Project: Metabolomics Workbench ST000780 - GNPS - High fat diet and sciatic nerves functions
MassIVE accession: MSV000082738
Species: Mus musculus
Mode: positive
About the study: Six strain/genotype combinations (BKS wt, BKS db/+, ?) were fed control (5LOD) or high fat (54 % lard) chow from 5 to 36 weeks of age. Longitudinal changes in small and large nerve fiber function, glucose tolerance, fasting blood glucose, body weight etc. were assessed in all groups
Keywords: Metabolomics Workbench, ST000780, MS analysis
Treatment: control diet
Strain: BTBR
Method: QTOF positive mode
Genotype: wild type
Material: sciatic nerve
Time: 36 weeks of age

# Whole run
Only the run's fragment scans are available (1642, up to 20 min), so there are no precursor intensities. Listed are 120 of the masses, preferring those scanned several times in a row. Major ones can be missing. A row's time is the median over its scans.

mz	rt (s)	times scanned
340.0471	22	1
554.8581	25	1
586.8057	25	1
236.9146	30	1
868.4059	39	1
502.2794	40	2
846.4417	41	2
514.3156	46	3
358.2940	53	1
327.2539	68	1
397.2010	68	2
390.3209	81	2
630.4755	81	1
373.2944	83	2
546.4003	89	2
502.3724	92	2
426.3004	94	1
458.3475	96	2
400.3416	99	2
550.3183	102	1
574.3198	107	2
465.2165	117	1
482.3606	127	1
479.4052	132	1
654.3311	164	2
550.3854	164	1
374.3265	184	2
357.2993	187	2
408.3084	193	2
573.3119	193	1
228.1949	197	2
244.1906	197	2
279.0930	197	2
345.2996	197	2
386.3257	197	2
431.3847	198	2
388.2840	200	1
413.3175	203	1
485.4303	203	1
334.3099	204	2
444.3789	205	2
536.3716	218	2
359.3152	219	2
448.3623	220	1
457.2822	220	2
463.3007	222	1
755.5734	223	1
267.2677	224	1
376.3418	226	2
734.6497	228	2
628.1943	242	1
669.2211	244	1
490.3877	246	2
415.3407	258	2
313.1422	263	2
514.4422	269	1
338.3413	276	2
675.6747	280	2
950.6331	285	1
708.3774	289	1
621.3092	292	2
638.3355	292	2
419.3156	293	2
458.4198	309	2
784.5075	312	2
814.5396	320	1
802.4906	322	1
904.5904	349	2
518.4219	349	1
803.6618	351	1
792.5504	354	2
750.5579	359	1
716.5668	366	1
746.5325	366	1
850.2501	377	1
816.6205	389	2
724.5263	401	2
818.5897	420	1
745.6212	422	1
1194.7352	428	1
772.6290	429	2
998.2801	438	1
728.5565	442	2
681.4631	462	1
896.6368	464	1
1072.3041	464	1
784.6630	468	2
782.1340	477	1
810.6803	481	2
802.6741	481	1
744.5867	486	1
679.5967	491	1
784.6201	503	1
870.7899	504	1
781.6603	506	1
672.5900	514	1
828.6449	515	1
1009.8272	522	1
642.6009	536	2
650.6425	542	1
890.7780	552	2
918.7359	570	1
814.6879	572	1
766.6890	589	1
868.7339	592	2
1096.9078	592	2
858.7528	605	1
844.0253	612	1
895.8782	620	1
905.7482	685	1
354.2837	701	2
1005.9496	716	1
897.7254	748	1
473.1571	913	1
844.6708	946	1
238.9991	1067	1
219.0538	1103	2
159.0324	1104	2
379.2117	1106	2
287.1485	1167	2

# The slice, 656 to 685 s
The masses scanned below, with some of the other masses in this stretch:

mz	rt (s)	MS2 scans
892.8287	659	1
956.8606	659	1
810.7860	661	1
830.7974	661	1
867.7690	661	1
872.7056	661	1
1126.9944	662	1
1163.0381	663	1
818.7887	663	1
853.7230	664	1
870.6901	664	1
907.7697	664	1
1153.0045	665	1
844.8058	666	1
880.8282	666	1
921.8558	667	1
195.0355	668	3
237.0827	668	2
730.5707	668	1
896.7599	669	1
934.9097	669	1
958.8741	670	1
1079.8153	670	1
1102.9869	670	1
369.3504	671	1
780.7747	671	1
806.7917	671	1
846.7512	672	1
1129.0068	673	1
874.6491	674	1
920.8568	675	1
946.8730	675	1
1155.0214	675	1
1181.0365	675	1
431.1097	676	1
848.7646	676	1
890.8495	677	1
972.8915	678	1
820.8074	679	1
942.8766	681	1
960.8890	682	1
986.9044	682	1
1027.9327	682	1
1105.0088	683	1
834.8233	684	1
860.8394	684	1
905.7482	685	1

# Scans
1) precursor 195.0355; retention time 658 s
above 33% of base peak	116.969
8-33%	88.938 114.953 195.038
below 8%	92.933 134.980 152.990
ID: Likely inorganic or metal-containing ion. (p = 0.80)

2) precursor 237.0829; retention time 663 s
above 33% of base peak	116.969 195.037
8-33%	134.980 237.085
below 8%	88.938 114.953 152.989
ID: Likely inorganic or metal-containing ion. (p = 0.93)

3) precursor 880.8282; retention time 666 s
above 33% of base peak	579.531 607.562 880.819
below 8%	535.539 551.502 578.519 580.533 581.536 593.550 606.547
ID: Best ion formula, uncertain: C55H108NO6+. What was isolated is the M+2 isotope of that ion.

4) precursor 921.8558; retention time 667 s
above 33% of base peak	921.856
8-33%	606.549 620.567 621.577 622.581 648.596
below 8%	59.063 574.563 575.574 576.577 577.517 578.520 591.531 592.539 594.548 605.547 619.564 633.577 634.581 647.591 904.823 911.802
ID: Best ion formula, uncertain: C57H113N2O6+. This ion alone may not settle the call. (p = 0.79).
Peak assignments: 576.577 = C38H74NO2+ | 578.520 = C36H68NO4+ | 591.531 = C33H71N2O6+ | 594.548 = C37H72NO4+ | 605.547 = C34H73N2O6+ | 606.549 = C38H72NO4+ | 620.567 = C39H74NO4+ | 622.581 = C39H76NO4+ | 633.577 = C36H77N2O6+ | 634.581 = C40H76NO4+ | 647.591 = C37H79N2O6+ | 648.596 = C41H78NO4+ | 921.856 = C57H113N2O6+ precursor

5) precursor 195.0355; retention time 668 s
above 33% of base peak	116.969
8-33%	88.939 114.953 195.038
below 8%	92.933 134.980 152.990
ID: Likely inorganic or metal-containing ion. (p = 0.80)

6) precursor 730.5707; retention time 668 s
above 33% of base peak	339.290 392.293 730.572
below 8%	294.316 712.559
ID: Composition C41H81NO7P+; not identified further. (p = 1.00).
Peak assignments: 294.316 = C20H40N+ | 339.290 = C21H39O3+ | 392.293 = C20H43NO4P+ | 730.572 = C41H81NO7P+ precursor

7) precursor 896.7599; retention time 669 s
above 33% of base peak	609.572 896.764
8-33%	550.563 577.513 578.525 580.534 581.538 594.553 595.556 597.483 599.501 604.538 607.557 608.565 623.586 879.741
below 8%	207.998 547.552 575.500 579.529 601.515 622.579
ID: Best ion formula, uncertain: C57H102NO6+. A better scan would help confirm this. (p = 0.71).
Peak assignments: 580.534 = C36H70NO4+ | 608.565 = C38H74NO4+ | 622.579 = C39H76NO4+ | 879.741 = C57H99O6+ | 896.764 = C57H102NO6+ precursor

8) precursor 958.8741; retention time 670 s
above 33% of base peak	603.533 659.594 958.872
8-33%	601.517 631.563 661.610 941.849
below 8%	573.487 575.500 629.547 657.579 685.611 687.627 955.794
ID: Level 3: TG 58:3 | C61H112O6 | [M+NH4]+.
Peak assignments: 601.517 = C39H69O4+ | 603.533 = C39H71O4+ | 631.563 = C41H75O4+ | 685.611 = C45H81O4+ | 687.627 = C45H83O4+ | 941.849 = C61H113O6+ | 958.872 = C61H116NO6+ precursor

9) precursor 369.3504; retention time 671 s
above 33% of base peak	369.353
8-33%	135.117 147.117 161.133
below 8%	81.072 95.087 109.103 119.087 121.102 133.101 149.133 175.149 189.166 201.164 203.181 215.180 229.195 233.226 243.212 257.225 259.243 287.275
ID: Composition C27H45+; not identified further. (p = 1.00). Class: Steroids and steroid derivatives.
Peak assignments: 95.087 = C7H11+ | 119.087 = C9H11+ | 121.102 = C9H13+ | 133.101 = C10H13+ | 135.117 = C10H15+ | 147.117 = C11H15+ | 149.133 = C11H17+ | 161.133 = C12H17+ | 175.149 = C13H19+ | 189.166 = C14H21+ | 201.164 = C15H21+ | 203.181 = C15H23+ | 215.180 = C16H23+ | 229.195 = C17H25+ | 233.226 = C17H29+ | 243.212 = C18H27+ | 259.243 = C19H31+ | 287.275 = C21H35+ | 369.353 = C27H45+ precursor

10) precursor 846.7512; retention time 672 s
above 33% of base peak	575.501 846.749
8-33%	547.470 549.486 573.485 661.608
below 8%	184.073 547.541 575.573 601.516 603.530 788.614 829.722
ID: triacylglycerol; TG 50:3; C53H96O6; [M+NH4]+.
Peak assignments: 547.470 = C35H63O4+ | 549.486 = C35H65O4+ | 575.501 = C37H67O4+ | 846.749 = C53H100NO6+ precursor

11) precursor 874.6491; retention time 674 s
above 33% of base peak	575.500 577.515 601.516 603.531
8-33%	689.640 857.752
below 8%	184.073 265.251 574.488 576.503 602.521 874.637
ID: Best ion formula, uncertain: C48H93NO10P+. (p = 0.69)

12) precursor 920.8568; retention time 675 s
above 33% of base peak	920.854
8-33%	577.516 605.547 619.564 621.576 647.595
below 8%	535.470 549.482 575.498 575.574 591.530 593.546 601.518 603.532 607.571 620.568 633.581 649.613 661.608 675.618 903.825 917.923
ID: Level 3: TG 55:1 | C58H110O6 | [M+NH4]+.
Peak assignments: 535.470 = C34H63O4+ | 575.574 = C39H75O2+ | 607.571 = C39H75O4+ | 619.564 = C40H75O4+ | 633.581 = C41H77O4+ | 647.595 = C42H79O4+ | 649.613 = C42H81O4+

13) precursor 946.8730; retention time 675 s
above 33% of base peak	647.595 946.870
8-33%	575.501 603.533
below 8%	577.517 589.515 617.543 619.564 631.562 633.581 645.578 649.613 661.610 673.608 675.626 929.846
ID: Level 3: TG 57:2 | C60H112O6 | [M+NH4]+.
Peak assignments: 577.517 = C37H69O4+ | 603.533 = C39H71O4+ | 619.564 = C40H75O4+ | 633.581 = C41H77O4+ | 647.595 = C42H79O4+ | 649.613 = C42H81O4+ | 675.626 = C44H83O4+

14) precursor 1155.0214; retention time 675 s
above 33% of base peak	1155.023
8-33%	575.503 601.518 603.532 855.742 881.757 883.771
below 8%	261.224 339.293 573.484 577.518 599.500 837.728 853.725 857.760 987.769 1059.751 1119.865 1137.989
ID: Composition C73H136NO8+; not identified further. (p = 0.99).
Peak assignments: 855.742 = C55H99O6+ | 857.760 = C55H101O6+ | 881.757 = C57H101O6+ | 883.771 = C56H101NO6+• | 1155.023 = C73H136NO8+ precursor

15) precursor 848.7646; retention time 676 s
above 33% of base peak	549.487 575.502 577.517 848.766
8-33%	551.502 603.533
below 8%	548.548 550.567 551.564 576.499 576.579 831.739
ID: [M+NH4]+ of TG 50:2, C53H98O6 (rule-based lipid annotation).
Peak assignments: 549.487 = C35H65O4+ | 551.502 = C35H67O4+ | 575.502 = C37H67O4+ | 576.499 = C36H66NO4+ | 577.517 = C37H69O4+ | 603.533 = C39H71O4+ | 848.766 = C53H102NO6+ precursor

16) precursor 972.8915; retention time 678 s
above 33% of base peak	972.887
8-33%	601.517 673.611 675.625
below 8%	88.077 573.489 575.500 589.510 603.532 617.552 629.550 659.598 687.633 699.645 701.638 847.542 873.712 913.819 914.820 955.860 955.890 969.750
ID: [M+NH4]+ of TG 59:3, C62H114O6 (rule-based lipid annotation).
Peak assignments: 88.077 = C4H10NO+ | 573.489 = C37H65O4+ | 601.517 = C39H69O4+ | 617.552 = C40H73O4+ | 659.598 = C43H79O4+ | 673.611 = C44H81O4+ | 687.633 = C45H83O4+ | 913.819 = C59H109O6+ | 972.887 = C62H118NO6+ precursor

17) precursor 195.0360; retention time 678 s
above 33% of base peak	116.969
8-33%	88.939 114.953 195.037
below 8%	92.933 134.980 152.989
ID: Likely inorganic or metal-containing ion. (p = 0.80)

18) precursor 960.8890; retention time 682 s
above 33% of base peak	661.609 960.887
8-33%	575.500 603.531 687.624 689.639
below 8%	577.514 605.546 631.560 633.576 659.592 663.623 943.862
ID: triacylglycerol; TG 58:2; C61H114O6; [M+NH4]+.

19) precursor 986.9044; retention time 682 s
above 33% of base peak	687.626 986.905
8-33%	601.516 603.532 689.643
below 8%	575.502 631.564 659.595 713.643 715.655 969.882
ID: [M+NH4]+ of TG 60:3, C63H116O6 (rule-based lipid annotation).
Peak assignments: 575.502 = C37H67O4+ | 603.532 = C39H71O4+ | 631.564 = C41H75O4+ | 659.595 = C43H79O4+ | 687.626 = C45H83O4+ | 689.643 = C45H85O4+ | 969.882 = C63H117O6+ | 986.905 = C63H120NO6+ precursor

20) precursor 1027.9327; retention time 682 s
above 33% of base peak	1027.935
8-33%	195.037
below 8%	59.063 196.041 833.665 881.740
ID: Composition C65H123N2O6+; not identified further. This ion alone may not settle the call.

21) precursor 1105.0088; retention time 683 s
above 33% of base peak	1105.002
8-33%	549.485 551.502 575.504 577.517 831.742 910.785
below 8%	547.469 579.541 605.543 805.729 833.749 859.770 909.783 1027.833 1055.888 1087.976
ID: Formula: undetermined. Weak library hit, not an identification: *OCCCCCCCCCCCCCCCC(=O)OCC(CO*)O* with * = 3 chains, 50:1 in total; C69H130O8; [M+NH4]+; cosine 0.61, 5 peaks.

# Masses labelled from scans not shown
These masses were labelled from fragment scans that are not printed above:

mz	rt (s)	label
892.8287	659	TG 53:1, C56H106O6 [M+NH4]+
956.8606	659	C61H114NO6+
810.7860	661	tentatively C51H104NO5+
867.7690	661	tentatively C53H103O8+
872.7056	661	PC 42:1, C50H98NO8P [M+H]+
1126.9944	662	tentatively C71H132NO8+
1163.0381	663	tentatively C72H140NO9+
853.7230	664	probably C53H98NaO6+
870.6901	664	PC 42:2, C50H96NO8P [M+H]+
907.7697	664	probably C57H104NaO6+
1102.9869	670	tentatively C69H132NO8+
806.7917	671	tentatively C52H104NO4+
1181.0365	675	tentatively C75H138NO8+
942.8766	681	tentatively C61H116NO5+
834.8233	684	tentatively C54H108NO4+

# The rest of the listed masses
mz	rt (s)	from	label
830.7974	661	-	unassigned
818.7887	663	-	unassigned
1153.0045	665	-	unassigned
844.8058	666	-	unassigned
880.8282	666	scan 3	perhaps an isotope peak of C55H108NO6+
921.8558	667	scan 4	tentatively C57H113N2O6+
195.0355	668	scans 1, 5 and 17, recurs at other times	probably an inorganic or metal-containing ion (perhaps background, or a peak's tail)
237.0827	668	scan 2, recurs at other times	probably an inorganic or metal-containing ion (perhaps background, or a peak's tail)
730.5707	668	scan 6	C41H81NO7P+
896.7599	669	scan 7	tentatively C57H102NO6+
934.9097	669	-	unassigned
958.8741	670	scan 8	TG 58:3, C61H112O6 [M+NH4]+
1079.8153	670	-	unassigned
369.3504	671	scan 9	C27H45+
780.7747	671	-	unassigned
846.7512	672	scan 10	TG 50:3, C53H96O6 [M+NH4]+
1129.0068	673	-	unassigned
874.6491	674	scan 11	tentatively C48H93NO10P+
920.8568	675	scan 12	TG 55:1, C58H110O6 [M+NH4]+
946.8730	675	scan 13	TG 57:2, C60H112O6 [M+NH4]+
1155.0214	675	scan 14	C73H136NO8+
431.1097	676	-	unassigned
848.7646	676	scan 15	TG 50:2, C53H98O6 [M+NH4]+
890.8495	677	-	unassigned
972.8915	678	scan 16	TG 59:3, C62H114O6 [M+NH4]+
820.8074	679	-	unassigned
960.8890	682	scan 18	TG 58:2, C61H114O6 [M+NH4]+
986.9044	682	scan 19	TG 60:3, C63H116O6 [M+NH4]+
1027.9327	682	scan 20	probably C65H123N2O6+
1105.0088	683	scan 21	unassigned
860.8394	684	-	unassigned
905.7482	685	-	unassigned